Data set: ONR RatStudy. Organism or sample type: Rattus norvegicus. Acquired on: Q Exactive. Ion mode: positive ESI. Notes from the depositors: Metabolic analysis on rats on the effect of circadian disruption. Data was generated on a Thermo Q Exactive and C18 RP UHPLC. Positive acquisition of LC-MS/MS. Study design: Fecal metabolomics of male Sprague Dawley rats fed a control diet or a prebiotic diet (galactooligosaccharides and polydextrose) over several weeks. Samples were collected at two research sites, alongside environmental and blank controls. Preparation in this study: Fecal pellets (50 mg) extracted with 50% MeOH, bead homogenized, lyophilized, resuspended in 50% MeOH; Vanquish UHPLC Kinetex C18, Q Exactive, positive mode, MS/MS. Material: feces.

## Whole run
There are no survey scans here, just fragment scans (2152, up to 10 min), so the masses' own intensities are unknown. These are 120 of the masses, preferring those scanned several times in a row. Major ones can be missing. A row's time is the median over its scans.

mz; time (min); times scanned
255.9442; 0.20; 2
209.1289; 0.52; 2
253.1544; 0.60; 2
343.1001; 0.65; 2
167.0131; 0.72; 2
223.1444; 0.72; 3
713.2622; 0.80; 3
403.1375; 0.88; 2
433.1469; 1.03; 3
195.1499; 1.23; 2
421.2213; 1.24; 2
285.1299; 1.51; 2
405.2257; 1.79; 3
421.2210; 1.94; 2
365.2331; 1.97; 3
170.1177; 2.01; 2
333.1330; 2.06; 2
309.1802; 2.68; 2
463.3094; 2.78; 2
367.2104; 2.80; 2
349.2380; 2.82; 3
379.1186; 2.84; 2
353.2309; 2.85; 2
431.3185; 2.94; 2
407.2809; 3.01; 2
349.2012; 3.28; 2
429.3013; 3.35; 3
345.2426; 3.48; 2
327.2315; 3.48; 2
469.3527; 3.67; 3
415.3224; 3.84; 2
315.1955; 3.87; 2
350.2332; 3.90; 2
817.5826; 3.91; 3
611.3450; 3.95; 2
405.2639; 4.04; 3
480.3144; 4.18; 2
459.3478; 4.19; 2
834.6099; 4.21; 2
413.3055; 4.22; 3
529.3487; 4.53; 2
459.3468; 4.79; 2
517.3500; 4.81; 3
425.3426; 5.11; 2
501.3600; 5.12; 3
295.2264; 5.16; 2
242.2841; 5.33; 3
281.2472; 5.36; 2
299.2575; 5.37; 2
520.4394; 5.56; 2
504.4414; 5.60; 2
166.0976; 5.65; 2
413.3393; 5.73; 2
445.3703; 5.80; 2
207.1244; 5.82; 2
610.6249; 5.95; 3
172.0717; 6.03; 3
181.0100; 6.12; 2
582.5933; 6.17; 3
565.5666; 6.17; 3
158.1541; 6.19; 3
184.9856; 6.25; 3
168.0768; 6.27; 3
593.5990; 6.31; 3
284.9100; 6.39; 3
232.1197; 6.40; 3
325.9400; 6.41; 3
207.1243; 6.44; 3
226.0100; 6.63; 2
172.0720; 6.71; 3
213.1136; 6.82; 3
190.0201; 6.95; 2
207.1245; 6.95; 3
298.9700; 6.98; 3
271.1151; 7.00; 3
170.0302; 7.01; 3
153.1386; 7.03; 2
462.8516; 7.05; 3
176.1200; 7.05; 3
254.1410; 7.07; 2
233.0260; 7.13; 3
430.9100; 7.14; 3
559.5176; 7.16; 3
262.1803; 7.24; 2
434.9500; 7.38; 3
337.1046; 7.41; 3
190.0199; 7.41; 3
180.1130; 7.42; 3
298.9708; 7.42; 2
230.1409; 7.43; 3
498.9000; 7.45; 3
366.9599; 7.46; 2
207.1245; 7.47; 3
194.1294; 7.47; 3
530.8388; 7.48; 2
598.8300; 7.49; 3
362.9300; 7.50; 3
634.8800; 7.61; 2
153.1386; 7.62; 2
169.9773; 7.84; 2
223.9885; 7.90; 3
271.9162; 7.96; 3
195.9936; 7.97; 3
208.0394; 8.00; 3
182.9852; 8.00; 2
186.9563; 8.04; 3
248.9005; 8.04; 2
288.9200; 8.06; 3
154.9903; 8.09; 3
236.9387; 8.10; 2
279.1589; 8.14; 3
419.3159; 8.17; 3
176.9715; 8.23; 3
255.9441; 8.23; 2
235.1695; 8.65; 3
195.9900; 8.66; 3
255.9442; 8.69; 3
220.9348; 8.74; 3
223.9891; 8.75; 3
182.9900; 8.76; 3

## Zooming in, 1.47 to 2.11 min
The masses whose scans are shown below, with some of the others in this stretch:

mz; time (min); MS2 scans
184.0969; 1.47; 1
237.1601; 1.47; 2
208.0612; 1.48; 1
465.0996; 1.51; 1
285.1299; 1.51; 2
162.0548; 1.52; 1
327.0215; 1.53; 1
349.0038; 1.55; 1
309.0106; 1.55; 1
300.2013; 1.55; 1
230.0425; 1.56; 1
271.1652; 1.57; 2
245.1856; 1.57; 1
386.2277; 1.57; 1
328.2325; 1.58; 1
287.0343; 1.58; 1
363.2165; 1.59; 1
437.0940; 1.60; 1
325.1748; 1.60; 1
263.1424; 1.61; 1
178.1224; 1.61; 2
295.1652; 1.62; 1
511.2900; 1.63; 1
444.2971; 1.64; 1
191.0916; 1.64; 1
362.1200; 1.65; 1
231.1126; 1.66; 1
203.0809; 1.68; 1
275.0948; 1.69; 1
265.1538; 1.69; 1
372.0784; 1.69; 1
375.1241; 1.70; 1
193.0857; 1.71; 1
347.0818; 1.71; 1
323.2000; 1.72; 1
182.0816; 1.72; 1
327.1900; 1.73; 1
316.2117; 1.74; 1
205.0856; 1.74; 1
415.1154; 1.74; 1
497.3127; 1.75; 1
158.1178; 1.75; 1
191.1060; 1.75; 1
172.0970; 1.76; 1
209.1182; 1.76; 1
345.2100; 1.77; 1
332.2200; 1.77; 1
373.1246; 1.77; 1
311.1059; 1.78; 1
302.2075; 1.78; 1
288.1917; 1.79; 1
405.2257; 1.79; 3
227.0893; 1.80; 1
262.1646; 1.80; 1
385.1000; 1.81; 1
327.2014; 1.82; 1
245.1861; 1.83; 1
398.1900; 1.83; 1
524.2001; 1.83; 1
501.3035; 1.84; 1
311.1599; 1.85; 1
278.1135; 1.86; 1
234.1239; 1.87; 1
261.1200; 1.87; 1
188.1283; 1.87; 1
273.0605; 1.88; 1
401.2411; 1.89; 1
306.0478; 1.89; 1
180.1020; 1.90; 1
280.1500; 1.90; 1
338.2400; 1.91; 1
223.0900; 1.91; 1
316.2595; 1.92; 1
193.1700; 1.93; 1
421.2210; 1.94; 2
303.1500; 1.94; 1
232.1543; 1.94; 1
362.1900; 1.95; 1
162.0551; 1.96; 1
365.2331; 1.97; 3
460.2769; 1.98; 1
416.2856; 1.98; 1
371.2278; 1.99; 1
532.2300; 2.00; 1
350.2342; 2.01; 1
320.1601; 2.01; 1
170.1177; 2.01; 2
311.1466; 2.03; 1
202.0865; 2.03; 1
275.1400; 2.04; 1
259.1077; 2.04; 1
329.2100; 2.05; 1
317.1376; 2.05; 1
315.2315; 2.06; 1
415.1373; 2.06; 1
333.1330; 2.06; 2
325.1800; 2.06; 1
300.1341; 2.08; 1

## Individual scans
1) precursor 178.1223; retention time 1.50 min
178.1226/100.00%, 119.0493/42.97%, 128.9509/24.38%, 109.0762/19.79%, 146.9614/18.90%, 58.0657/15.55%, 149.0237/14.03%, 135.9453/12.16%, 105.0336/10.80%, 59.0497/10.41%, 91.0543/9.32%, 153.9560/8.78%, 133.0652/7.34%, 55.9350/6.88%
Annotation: Tentatively trimethyl(phenacyl)azanium, C[N+](C)(C)CC(=O)c1ccccc1 (C11H16NO, [M]+).

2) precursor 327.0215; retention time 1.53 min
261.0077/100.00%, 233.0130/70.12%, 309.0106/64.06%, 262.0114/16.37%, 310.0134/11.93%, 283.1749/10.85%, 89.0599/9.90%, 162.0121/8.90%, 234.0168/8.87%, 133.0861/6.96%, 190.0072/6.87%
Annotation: Tentatively Hirudonucleodisulfide b, CSc1c(C(O)CO)sc2nc3[nH]c(=O)[nH]c(=O)c3nc12 (C11H10N4O4S2, [M+H]+). Likely class: Pteridines and derivatives.
Peak assignments: 309.0106: C11H9N4O3S2+ | 233.0130: C9H5N4O2S+ | 162.0121: C7H4N3S+
Candidates for C11H10N4O4S2 [M+H]+, with the chance of each: Hirudonucleodisulfide b, CSc1c(C(O)CO)sc2nc3[nH]c(=O)[nH]c(=O)c3nc12 0.68 | not listed 0.32

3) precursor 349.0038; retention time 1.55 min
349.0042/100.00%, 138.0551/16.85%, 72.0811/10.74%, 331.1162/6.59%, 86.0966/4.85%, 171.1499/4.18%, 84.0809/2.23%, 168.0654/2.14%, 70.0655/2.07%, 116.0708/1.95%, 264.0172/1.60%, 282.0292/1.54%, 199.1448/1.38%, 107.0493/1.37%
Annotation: Comes out with scan 2, and together they fit one molecule, C11H10N4O4S2, as [M+H]+ there and [M+Na]+ here. That would make the ion C11H10N4NaO4S2+.

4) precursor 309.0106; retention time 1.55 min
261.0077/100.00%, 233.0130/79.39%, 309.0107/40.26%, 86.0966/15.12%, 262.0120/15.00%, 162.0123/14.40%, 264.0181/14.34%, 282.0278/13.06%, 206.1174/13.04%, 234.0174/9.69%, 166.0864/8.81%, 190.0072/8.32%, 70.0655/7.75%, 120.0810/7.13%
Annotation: Appears at about the same time as scan 2, and the two masses fit one molecule, C11H10N4O4S2, as [M+H]+ there and [M+H-H2O]+ here. From this scan alone: Neutral losses: CH4S to 261.0077. Fragments with one fitting formula: 86.0966 C5H12N+, 70.0655 C4H8N+. Often a marker: 86.0966 (leucine or isoleucine immonium); isomers are possible. Formula: undetermined. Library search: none.

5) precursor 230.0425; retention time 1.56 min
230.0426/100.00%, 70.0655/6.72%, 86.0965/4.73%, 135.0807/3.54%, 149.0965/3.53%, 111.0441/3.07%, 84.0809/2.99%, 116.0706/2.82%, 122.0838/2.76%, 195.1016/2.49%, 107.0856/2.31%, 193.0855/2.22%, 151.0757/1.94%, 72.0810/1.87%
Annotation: Ion formula C10H9NNaO4+; adduct and structure open. Another ion of the same compound would help confirm this.

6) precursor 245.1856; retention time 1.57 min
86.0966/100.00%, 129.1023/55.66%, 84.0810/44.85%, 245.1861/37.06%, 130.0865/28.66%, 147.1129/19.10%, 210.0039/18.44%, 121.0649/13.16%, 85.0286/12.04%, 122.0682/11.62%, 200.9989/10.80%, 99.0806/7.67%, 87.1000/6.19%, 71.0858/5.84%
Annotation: [M+H]+ of C12H24N2O3; a weak lead is Leucylleucine, CC(C)CC(N)C(=O)NC(CC(C)C)C(=O)O or something close to it. Likely class: Carboxylic acids and derivatives.
Peak assignments: 245.1861: precursor | 147.1129: C6H15N2O2+ | 130.0865: C6H12NO2+ | 129.1023: C6H13N2O+ | 121.0649: C8H9O+ | 99.0806: C6H11O+ | 86.0966: C5H12N+ | 85.0286: C4H5O2+ | 84.0810: C5H10N+ | 71.0858: C5H11+
Candidates for C12H24N2O3 [M+H]+, with the chance of each: Leucylleucine, CC(C)CC(N)C(=O)NC(CC(C)C)C(=O)O 0.11 | Isoleucylisoleucine, CCC(C)C(N)C(=O)NC(C(=O)O)C(C)CC 0.06 | H-Leu-Ile-OH, CCC(C)C(NC(=O)C(N)CC(C)C)C(=O)O 0.06 | H-Ile-Leu-OH, CCC(C)C(N)C(=O)NC(CC(C)C)C(=O)O 0.03 | not listed 0.74

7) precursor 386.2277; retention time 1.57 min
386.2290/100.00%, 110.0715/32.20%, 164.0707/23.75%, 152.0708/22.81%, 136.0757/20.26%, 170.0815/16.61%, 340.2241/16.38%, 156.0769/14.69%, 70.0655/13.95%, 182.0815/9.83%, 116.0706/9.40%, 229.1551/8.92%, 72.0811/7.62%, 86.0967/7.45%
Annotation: Tentative composition C18H32N3O6+.
Peak assignments: 386.2290: precursor | 340.2241: C17H30N3O4+ | 229.1551: C11H21N2O3+ | 182.0815: C9H12NO3+ | 170.0815: C8H12NO3+ | 164.0707: C9H10NO2+ | 156.0769: C6H10N3O2+ | 152.0708: C8H10NO2+ | 136.0757: C8H10NO+ | 116.0706: C5H10NO2+ | 110.0715: C5H8N3+ | 86.0967: C5H12N+ | 72.0811: C4H10N+ | 70.0655: C4H8N+

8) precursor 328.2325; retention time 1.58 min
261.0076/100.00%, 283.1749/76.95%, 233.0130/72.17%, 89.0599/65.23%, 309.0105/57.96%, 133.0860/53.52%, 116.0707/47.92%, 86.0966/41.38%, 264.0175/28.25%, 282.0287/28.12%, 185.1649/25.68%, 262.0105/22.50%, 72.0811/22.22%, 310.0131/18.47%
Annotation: Tentative composition C14H34NO7+. A better scan would help confirm this. Some main peaks are unassigned, so the spectrum may be mixed.

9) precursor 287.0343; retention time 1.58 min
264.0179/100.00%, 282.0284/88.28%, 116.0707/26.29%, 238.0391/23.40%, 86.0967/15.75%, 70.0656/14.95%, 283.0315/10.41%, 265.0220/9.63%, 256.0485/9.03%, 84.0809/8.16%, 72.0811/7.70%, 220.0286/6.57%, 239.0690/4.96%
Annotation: Fragments with one fitting formula: 86.0967 C5H12N+, 84.0809 C5H10N+, 72.0811 C4H10N+, 70.0656 C4H8N+. Often a marker: 86.0967 (leucine or isoleucine immonium); isomers are possible. Formula: undetermined. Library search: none.

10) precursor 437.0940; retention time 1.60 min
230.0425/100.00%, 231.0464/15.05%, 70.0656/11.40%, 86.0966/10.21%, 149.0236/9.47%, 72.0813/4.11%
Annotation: Fragments with one fitting formula: 86.0966 C5H12N+, 70.0656 C4H8N+. Tentative formulas, best first: C17H17N4O10+ 0.29. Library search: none.

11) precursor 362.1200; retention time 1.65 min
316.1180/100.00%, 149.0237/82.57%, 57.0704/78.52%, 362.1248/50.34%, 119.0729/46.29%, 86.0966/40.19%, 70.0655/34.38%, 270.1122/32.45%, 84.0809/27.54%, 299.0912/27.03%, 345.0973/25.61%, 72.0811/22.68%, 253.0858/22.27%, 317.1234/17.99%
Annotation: Fragments with one fitting formula: 86.0966 C5H12N+, 84.0809 C5H10N+, 72.0811 C4H10N+, 70.0655 C4H8N+, 57.0704 C4H9+. Often a marker: 86.0966 (leucine or isoleucine immonium), 84.0809 (lysine or pipecolate immonium), 70.0655 (proline immonium); isomers are possible. Tentative formulas, best first: C16H21NNaO7+ 0.16. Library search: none.

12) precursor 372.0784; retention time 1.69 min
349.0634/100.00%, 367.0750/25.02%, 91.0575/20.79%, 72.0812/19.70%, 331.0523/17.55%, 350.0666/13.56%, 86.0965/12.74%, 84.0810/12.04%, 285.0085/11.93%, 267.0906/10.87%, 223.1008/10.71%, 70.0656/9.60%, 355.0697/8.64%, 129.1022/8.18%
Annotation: Fragments with one fitting formula: 86.0965 C5H12N+, 84.0810 C5H10N+, 72.0812 C4H10N+, 70.0656 C4H8N+. Formula: undetermined. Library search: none.

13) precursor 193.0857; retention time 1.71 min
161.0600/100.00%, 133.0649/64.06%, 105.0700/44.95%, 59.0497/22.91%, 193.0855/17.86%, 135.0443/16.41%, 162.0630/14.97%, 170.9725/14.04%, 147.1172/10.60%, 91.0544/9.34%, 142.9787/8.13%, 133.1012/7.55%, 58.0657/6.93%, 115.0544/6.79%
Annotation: Ion formula C11H13O3+; adduct and structure open.
Peak assignments: 193.0855: precursor | 161.0600: C10H9O2+ | 135.0443: C8H7O2+ | 133.0649: C9H9O+ | 115.0544: C9H7+ | 105.0700: C8H9+ | 91.0544: C7H7+ | 59.0497: C3H7O+

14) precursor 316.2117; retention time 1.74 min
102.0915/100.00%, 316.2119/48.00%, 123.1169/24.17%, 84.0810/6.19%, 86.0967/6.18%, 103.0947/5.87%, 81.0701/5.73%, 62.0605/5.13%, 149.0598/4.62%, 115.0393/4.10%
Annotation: C16H30NO5+; most likely C16H29NO5 as [M+H]+. No structure assigned. Likely class: Fatty Acyls.
Peak assignments: 316.2119: precursor | 149.0598: C9H9O2+ | 123.1169: C9H15+ | 115.0393: C5H7O3+ | 102.0915: C5H12NO+ | 86.0967: C5H12N+ | 84.0810: C5H10N+ | 81.0701: C6H9+ | 62.0605: C2H8NO+
Candidates for C16H29NO5 [M+H]+, with the chance of each: COC(=O)CCC(=O)OCCN1C(C)(C)CC(O)CC1(C)C 0.11 | CC1(C)CC(OC(=O)CCCC(=O)O)CC(C)(C)N1CCO (in silico) 0.03 | COC(=O)CCC(=O)OC1CC(C)(C)N(CCO)C(C)(C)C1 (in silico) 0.03 | not listed 0.83

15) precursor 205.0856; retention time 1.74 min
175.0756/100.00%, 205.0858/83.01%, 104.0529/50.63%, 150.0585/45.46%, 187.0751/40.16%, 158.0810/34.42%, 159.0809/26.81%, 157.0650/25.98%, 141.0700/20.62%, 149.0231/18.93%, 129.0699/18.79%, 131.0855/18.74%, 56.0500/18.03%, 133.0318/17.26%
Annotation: Ion formula C12H13O3+; adduct and structure open.
Peak assignments: 205.0858: precursor | 187.0751: C12H11O2+ | 175.0756: C11H11O2+ | 159.0809: C11H11O+ | 157.0650: C11H9O+ | 149.0231: C8H5O3+ | 141.0700: C11H9+ | 131.0855: C10H11+ | 129.0699: C10H9+

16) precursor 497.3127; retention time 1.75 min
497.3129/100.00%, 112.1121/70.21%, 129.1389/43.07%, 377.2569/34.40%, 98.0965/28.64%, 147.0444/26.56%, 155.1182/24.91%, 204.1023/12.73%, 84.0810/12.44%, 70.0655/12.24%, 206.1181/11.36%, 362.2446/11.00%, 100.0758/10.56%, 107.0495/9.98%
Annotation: C28H41N4O4+; most likely C28H40N4O4 as [M+H]+. No structure assigned.
Peak assignments: 497.3129: precursor | 362.2446: C20H32N3O3+ | 206.1181: C12H16NO2+ | 204.1023: C12H14NO2+ | 155.1182: C8H15N2O+ | 147.0444: C9H7O2+ | 129.1389: C7H17N2+ | 112.1121: C7H14N+ | 107.0495: C7H7O+ | 100.0758: C5H10NO+ | 98.0965: C6H12N+ | 84.0810: C5H10N+ | 70.0655: C4H8N+
Candidates for C28H40N4O4 [M+H]+, with the chance of each: O=C1CC(c2ccc(O)cc2)NCCCNCCCCN(C(=O)CCc2ccc(O)cc2)CCCN1 (in silico) 0.20 | not listed 0.80

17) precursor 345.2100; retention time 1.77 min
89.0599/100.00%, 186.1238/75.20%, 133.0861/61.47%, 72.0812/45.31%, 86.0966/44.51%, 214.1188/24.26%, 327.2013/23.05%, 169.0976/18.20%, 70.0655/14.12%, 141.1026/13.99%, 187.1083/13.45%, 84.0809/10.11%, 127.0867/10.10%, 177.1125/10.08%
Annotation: C15H29N4O5+; most likely C15H28N4O5 as [M+H]+. No structure assigned.
Peak assignments: 327.2013: C15H27N4O4+ | 214.1188: C9H16N3O3+ | 187.1083: C8H15N2O3+ | 186.1238: C8H16N3O2+ | 169.0976: C8H13N2O2+ | 141.1026: C7H13N2O+ | 133.0861: C6H13O3+ | 127.0867: C6H11N2O+ | 89.0599: C4H9O2+ | 86.0966: C5H12N+ | 84.0809: C5H10N+ | 72.0812: C4H10N+ | 70.0655: C4H8N+

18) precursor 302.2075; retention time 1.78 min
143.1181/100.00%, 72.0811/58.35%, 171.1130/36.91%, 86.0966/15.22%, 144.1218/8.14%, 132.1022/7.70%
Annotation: C14H28N3O4+; most likely C14H27N3O4 as [M+H]+. No structure assigned.
Peak assignments: 171.1130: C8H15N2O2+ | 143.1181: C7H15N2O+ | 132.1022: C6H14NO2+ | 86.0966: C5H12N+ | 72.0811: C4H10N+
Candidates for C14H27N3O4 [M+H]+, with the chance of each: Ala-Val-Ile, CCC(C)C(NC(=O)C(NC(=O)C(C)N)C(C)C)C(=O)O 0.18 | Ala-Val-Leu, CC(C)CC(NC(=O)C(NC(=O)C(C)N)C(C)C)C(=O)O 0.12 | not listed 0.70

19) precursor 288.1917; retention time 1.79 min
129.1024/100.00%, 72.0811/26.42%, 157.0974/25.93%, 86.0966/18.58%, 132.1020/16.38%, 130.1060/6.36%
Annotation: C13H26N3O4+; most likely C13H25N3O4 as [M+H]+. No structure assigned. Likely class: Carboxylic acids and derivatives.
Peak assignments: 157.0974: C7H13N2O2+ | 132.1020: C6H14NO2+ | 129.1024: C6H13N2O+ | 86.0966: C5H12N+ | 72.0811: C4H10N+
Candidates for C13H25N3O4 [M+H]+, with the chance of each: Gly-Val-Leu, CC(C)CC(NC(=O)C(NC(=O)CN)C(C)C)C(=O)O 0.32 | Gly-Val-Ile, CCC(C)C(NC(=O)C(NC(=O)CN)C(C)C)C(=O)O 0.07 | not listed 0.61

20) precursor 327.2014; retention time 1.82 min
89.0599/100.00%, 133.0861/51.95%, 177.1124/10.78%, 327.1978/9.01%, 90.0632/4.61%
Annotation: Comes out with scan 17, and the two masses fit one molecule, C15H28N4O5, as [M+H]+ there and [M+H-H2O]+ here. From this scan alone: C14H30O8, seen as [M+H]+; assigned to heptaethylene glycol, OCCOCCOCCOCCOCCOCCOCCO. Likely class: Organooxygen compounds.
Peak assignments: 327.1978: precursor | 177.1124: C8H17O4+ | 133.0861: C6H13O3+ | 89.0599: C4H9O2+
Candidates for C14H30O8 [M+H]+, with the chance of each: heptaethylene glycol, OCCOCCOCCOCCOCCOCCOCCO 0.94 | not listed 0.06

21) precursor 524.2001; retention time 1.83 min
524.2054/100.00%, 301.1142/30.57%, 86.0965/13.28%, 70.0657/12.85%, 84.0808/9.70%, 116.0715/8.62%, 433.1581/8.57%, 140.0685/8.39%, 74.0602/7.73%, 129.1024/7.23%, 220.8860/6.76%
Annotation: Fragments with one fitting formula: 116.0715 C5H10NO2+, 86.0965 C5H12N+, 84.0808 C5H10N+, 74.0602 C3H8NO+, 70.0657 C4H8N+. Often a marker: 86.0965 (leucine or isoleucine immonium), 84.0808 (lysine or pipecolate immonium), 70.0657 (proline immonium); isomers are possible. Tentative formulas, best first: C25H31N3NaO8+ 0.23. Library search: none.

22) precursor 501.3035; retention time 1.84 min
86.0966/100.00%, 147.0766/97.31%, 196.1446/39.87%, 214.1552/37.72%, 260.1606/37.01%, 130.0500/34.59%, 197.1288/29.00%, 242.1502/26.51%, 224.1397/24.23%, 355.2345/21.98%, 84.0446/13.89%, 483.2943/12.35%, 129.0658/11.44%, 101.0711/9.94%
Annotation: C22H41N6O7+; most likely C22H40N6O7 as [M+H]+. No structure assigned. Likely class: Polypeptides.
Peak assignments: 483.2943: C22H39N6O6+ | 355.2345: C17H31N4O4+ | 260.1606: C11H22N3O4+ | 242.1502: C11H20N3O3+ | 224.1397: C11H18N3O2+ | 214.1552: C10H20N3O2+ | 197.1288: C10H17N2O2+ | 196.1446: C10H18N3O+ | 147.0766: C5H11N2O3+ | 130.0500: C5H8NO3+ | 129.0658: C5H9N2O2+ | 101.0711: C4H9N2O+ | 86.0966: C5H12N+ | 84.0446: C4H6NO+
Candidates for C22H40N6O7 [M+H]+, with the chance of each: CC(C)CC(NC(=O)C(N)CCC(N)=O)C(=O)NC(CC(C)C)C(=O)NC(CCC(N)=O)C(=O)O (in silico) 0.11 | CCC(C)C(NC(=O)C(N)CCC(N)=O)C(=O)NC(CC(C)C)C(=O)NC(CCC(N)=O)C(=O)O (in silico) 0.04 | not listed 0.85

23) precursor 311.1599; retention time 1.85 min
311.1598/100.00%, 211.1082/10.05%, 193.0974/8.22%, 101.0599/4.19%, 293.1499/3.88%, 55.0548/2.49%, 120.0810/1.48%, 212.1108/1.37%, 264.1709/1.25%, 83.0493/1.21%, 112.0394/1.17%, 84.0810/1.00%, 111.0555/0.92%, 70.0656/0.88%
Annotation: Tentative composition C15H23N2O5+.
Peak assignments: 311.1598: precursor | 293.1499: C15H21N2O4+ | 211.1082: C10H15N2O3+ | 193.0974: C10H13N2O2+ | 120.0810: C8H10N+ | 112.0394: C5H6NO2+ | 111.0555: C5H7N2O+ | 101.0599: C5H9O2+ | 84.0810: C5H10N+ | 83.0493: C5H7O+ | 70.0656: C4H8N+ | 55.0548: C4H7+
Candidates for C15H22N2O5 [M+H]+, with the chance of each: 5-[[3-(4-carboxybutoxy)-2-pyridinyl]amino]pentanoic acid, O=C(O)CCCCNc1ncccc1OCCCCC(=O)O 0.31 | O=C(O)CCCCN(CCCCC(=O)O)c1ncccc1O (in silico) 0.03 | not listed 0.66

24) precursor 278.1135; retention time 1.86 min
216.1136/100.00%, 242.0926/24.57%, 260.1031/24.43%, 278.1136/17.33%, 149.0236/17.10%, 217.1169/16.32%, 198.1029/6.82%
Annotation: C13H16N3O4+; most likely C13H15N3O4 as [M+H]+. No structure assigned.
Peak assignments: 278.1136: precursor | 260.1031: C13H14N3O3+ | 242.0926: C13H12N3O2+ | 216.1136: C12H14N3O+ | 198.1029: C12H12N3+ | 149.0236: C8H5O3+

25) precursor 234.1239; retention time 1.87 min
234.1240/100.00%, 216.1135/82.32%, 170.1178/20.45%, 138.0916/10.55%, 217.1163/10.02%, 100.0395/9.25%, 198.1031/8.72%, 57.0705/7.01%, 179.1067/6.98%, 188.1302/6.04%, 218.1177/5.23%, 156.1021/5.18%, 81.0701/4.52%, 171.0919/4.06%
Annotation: Ion formula C12H16N3O2+; adduct and structure open.
Peak assignments: 234.1240: precursor | 216.1135: C12H14N3O+ | 198.1031: C12H12N3+ | 179.1067: C11H15O2+ | 171.0919: C11H11N2+ | 156.1021: C8H14NO2+ | 138.0916: C8H12NO+ | 100.0395: C4H6NO2+ | 81.0701: C6H9+ | 57.0705: C4H9+

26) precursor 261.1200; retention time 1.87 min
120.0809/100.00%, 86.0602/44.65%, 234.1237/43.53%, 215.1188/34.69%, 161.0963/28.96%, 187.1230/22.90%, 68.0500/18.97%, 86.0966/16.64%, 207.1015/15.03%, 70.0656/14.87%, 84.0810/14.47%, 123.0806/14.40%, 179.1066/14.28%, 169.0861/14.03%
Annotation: Fragments with one fitting formula: 120.0809 C8H10N+, 86.0966 C5H12N+, 86.0602 C4H8NO+, 84.0810 C5H10N+, 70.0656 C4H8N+, 68.0500 C4H6N+. Often a marker: 120.0809 (phenylalanine immonium), 86.0966 (leucine or isoleucine immonium); isomers are possible. Formula: undetermined. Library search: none.

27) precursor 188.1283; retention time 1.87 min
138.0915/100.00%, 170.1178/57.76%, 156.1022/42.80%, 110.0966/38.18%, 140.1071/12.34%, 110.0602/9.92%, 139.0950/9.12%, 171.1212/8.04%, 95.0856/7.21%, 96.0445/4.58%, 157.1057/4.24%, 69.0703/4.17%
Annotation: C9H18NO3+; most likely C9H17NO3 as [M+H]+. No structure assigned.
Peak assignments: 170.1178: C9H16NO2+ | 156.1022: C8H14NO2+ | 140.1071: C8H14NO+ | 138.0915: C8H12NO+ | 110.0966: C7H12N+ | 110.0602: C6H8NO+ | 96.0445: C5H6NO+ | 95.0856: C7H11+ | 69.0703: C5H9+

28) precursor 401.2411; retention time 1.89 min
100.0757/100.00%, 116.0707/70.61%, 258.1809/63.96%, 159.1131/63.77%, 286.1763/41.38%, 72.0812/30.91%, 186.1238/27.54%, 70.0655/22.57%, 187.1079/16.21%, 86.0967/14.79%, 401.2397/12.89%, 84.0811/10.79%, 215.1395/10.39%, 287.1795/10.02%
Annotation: C18H33N4O6+; most likely C18H32N4O6 as [M+H]+. No structure assigned. Likely class: Carboxylic acids and derivatives.
Peak assignments: 401.2397: precursor | 286.1763: C13H24N3O4+ | 258.1809: C12H24N3O3+ | 215.1395: C10H19N2O3+ | 187.1079: C8H15N2O3+ | 186.1238: C8H16N3O2+ | 159.1131: C7H15N2O2+ | 116.0707: C5H10NO2+ | 100.0757: C5H10NO+ | 86.0967: C5H12N+ | 84.0811: C5H10N+ | 72.0812: C4H10N+ | 70.0655: C4H8N+

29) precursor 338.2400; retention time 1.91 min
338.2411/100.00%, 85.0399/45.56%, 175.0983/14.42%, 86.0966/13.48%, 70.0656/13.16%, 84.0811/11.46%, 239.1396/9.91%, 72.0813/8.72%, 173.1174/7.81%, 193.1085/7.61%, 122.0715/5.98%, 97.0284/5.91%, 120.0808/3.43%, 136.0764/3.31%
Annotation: Fragments with one fitting formula: 136.0764 C8H10NO+, 120.0808 C8H10N+, 86.0966 C5H12N+, 85.0399 C3H5N2O+, 84.0811 C5H10N+, 72.0813 C4H10N+, 70.0656 C4H8N+. Often a marker: 86.0966 (leucine or isoleucine immonium), 84.0811 (lysine or pipecolate immonium), 70.0656 (proline immonium); isomers are possible. Tentative formulas, best first: C13H32N5O5+ 0.11. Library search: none.

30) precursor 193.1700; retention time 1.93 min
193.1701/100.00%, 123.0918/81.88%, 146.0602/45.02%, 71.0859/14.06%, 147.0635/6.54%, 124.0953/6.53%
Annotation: Ion formula C12H21N2+; adduct and structure open.
Peak assignments: 193.1701: precursor | 123.0918: C7H11N2+ | 71.0859: C5H11+

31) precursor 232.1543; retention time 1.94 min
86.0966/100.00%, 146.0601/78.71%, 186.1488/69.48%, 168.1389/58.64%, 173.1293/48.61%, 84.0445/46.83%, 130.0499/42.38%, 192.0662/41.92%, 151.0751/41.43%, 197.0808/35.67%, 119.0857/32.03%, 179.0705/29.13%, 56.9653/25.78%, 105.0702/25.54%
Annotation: Ion formula C11H22NO4+; adduct and structure open. Likely class: Carboxylic acids and derivatives.
Peak assignments: 186.1488: C10H20NO2+ | 168.1389: C10H18NO+ | 151.0751: C9H11O2+ | 130.0499: C5H8NO3+ | 119.0857: C9H11+ | 105.0702: C8H9+ | 86.0966: C5H12N+ | 84.0445: C4H6NO+

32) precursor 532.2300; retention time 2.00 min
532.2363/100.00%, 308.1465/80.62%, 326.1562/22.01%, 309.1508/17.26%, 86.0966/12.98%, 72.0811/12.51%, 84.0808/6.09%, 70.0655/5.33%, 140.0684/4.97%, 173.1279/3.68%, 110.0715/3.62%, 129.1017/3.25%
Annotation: Fragments with one fitting formula: 86.0966 C5H12N+, 84.0808 C5H10N+, 72.0811 C4H10N+, 70.0655 C4H8N+. Often a marker: 86.0966 (leucine or isoleucine immonium); isomers are possible. Formula: undetermined. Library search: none.

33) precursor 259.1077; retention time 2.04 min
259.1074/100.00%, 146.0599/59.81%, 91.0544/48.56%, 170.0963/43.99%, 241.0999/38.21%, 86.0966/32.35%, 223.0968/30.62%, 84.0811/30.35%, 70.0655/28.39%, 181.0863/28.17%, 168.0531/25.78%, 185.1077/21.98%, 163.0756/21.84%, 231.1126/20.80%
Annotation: C14H15N2O3+; most likely C14H14N2O3 as [M+H]+. No structure assigned.
Peak assignments: 259.1074: precursor | 231.1126: C13H15N2O2+ | 185.1077: C12H13N2+ | 181.0863: C10H13O3+ | 170.0963: C12H12N+ | 168.0531: C7H8N2O3+• | 163.0756: C10H11O2+ | 146.0599: C9H8NO+ | 91.0544: C7H7+ | 84.0811: C5H10N+ | 70.0655: C4H8N+

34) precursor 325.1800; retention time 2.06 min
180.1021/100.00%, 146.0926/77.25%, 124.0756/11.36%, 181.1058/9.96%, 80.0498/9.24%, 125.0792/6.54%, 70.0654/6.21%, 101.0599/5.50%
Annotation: Fragments with one fitting formula: 80.0498 C5H6N+, 70.0654 C4H8N+. Formula: undetermined. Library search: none.

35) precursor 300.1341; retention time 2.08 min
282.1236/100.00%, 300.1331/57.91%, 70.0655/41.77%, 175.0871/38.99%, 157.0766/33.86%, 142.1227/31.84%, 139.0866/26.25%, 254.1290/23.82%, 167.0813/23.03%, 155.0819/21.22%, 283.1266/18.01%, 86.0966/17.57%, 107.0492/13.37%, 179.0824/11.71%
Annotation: [M+H]+ of C16H17N3O3; a weak lead is O=C1C2CC3(O)c4ccccc4NC3N2C(=O)C2CCCN12 or something close to it.
Peak assignments: 300.1331: precursor | 282.1236: C16H16N3O2+ | 254.1290: C15H16N3O+ | 179.0824: C9H11N2O2+ | 175.0871: C10H11N2O+ | 167.0813: C8H11N2O2+ | 157.0766: C10H9N2+ | 155.0819: C7H11N2O2+ | 139.0866: C7H11N2O+ | 107.0492: C7H7O+ | 86.0966: C5H12N+ | 70.0655: C4H8N+
Candidates for C16H17N3O3 [M+H]+, with the chance of each: O=C1C2CC3(O)c4ccccc4NC3N2C(=O)C2CCCN12 0.36 | not listed 0.64

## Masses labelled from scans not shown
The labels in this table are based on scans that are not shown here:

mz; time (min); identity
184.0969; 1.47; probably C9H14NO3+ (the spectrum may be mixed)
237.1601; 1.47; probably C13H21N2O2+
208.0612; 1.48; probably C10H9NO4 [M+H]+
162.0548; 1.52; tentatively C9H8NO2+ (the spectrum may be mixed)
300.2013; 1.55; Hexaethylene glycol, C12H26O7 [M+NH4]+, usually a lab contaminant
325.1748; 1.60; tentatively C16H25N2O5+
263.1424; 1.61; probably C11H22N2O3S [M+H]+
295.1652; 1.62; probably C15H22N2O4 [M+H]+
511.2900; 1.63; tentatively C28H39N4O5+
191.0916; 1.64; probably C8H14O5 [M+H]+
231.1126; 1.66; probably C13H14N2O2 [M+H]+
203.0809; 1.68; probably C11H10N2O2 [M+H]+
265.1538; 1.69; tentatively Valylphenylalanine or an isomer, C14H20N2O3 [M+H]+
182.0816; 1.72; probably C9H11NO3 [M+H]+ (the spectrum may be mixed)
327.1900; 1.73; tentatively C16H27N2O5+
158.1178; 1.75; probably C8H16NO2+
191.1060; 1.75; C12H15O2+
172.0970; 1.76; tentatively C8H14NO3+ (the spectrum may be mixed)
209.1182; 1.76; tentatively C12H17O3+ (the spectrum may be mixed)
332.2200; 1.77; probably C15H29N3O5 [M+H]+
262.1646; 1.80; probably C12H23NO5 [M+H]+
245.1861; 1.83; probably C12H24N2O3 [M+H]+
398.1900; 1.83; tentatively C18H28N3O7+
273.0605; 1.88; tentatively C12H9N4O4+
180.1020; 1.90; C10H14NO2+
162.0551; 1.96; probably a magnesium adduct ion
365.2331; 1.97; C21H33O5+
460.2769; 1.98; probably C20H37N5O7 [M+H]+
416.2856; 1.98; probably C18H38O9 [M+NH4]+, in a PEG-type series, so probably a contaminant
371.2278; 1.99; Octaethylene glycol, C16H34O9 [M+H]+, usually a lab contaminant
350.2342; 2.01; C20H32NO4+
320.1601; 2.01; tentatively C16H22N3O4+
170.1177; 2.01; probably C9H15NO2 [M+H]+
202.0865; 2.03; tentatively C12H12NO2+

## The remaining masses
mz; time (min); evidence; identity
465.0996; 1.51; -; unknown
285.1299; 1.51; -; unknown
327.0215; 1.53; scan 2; tentatively Hirudonucleodisulfide b, C11H10N4O4S2 [M+H]+
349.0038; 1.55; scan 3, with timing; probably [M+Na]+ of the molecule that gives 327.0215 (tentatively Hirudonucleodisulfide b)
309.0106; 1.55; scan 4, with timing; probably [M+H-H2O]+ of the molecule that gives 327.0215 (tentatively Hirudonucleodisulfide b)
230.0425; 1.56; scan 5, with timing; probably [M+Na]+ of the molecule that gives 208.0612 (C10H9NO4)
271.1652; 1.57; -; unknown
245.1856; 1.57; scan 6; tentatively Leucylleucine or an isomer, C12H24N2O3 [M+H]+
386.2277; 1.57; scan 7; tentatively C18H32N3O6+
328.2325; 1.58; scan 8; tentatively C14H34NO7+ (the spectrum may be mixed), in a PEG-type series, so probably a contaminant
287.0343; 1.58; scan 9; unknown
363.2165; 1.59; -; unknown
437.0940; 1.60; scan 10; unknown
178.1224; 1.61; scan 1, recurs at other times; tentatively trimethyl(phenacyl)azanium, C11H16NO [M]+ (perhaps background, or a peak's tail)
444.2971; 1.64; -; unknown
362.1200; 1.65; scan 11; unknown
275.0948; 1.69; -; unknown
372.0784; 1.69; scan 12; unknown
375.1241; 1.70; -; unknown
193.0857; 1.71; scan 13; C11H13O3+
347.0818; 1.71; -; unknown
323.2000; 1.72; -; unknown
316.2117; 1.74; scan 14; probably C16H29NO5 [M+H]+
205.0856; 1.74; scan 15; C12H13O3+
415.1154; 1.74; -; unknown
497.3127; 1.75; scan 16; probably C28H40N4O4 [M+H]+
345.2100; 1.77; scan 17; probably C15H28N4O5 [M+H]+
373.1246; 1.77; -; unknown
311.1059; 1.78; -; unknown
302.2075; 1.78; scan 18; probably C14H27N3O4 [M+H]+
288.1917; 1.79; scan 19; probably C13H25N3O4 [M+H]+
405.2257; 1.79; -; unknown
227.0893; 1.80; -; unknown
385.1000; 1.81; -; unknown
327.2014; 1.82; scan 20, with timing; heptaethylene glycol, C14H30O8 [M+H]+, usually a lab contaminant, though it may just be [M+H-H2O]+ of the molecule that gives 345.2100 (C15H28N4O5)
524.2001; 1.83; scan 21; unknown
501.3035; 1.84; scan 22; probably C22H40N6O7 [M+H]+
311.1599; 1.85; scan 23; tentatively C15H23N2O5+
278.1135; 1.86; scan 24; probably C13H15N3O4 [M+H]+
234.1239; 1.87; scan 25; C12H16N3O2+
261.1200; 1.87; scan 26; unknown
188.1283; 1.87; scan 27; probably C9H17NO3 [M+H]+
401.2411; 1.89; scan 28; probably C18H32N4O6 [M+H]+
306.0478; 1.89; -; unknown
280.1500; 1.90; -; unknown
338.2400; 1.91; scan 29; unknown
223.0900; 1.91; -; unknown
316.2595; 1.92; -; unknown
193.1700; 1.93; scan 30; C12H21N2+
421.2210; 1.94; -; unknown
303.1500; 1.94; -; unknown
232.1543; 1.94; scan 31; C11H22NO4+
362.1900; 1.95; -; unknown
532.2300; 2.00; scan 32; unknown
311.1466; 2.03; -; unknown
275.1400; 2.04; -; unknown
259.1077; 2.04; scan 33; probably C14H14N2O3 [M+H]+
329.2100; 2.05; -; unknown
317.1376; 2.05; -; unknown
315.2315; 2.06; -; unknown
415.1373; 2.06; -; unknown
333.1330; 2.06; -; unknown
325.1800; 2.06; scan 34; unknown
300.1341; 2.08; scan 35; tentatively O=C1C2CC3(O)c4ccccc4NC3N2C(=O)C2CCCN12 or an isomer, C16H17N3O3 [M+H]+

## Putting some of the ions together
- At 1.48 min, 2 masses probably come from one molecule, C10H9NO4: 208.0612 [M+H]+ and 230.0425 [M+Na]+.
- At 1.53 min, 3 masses probably come from one molecule, tentatively Hirudonucleodisulfide b (C11H10N4O4S2): 327.0215 [M+H]+, 349.0038 [M+Na]+ and 309.0106 [M+H-H2O]+.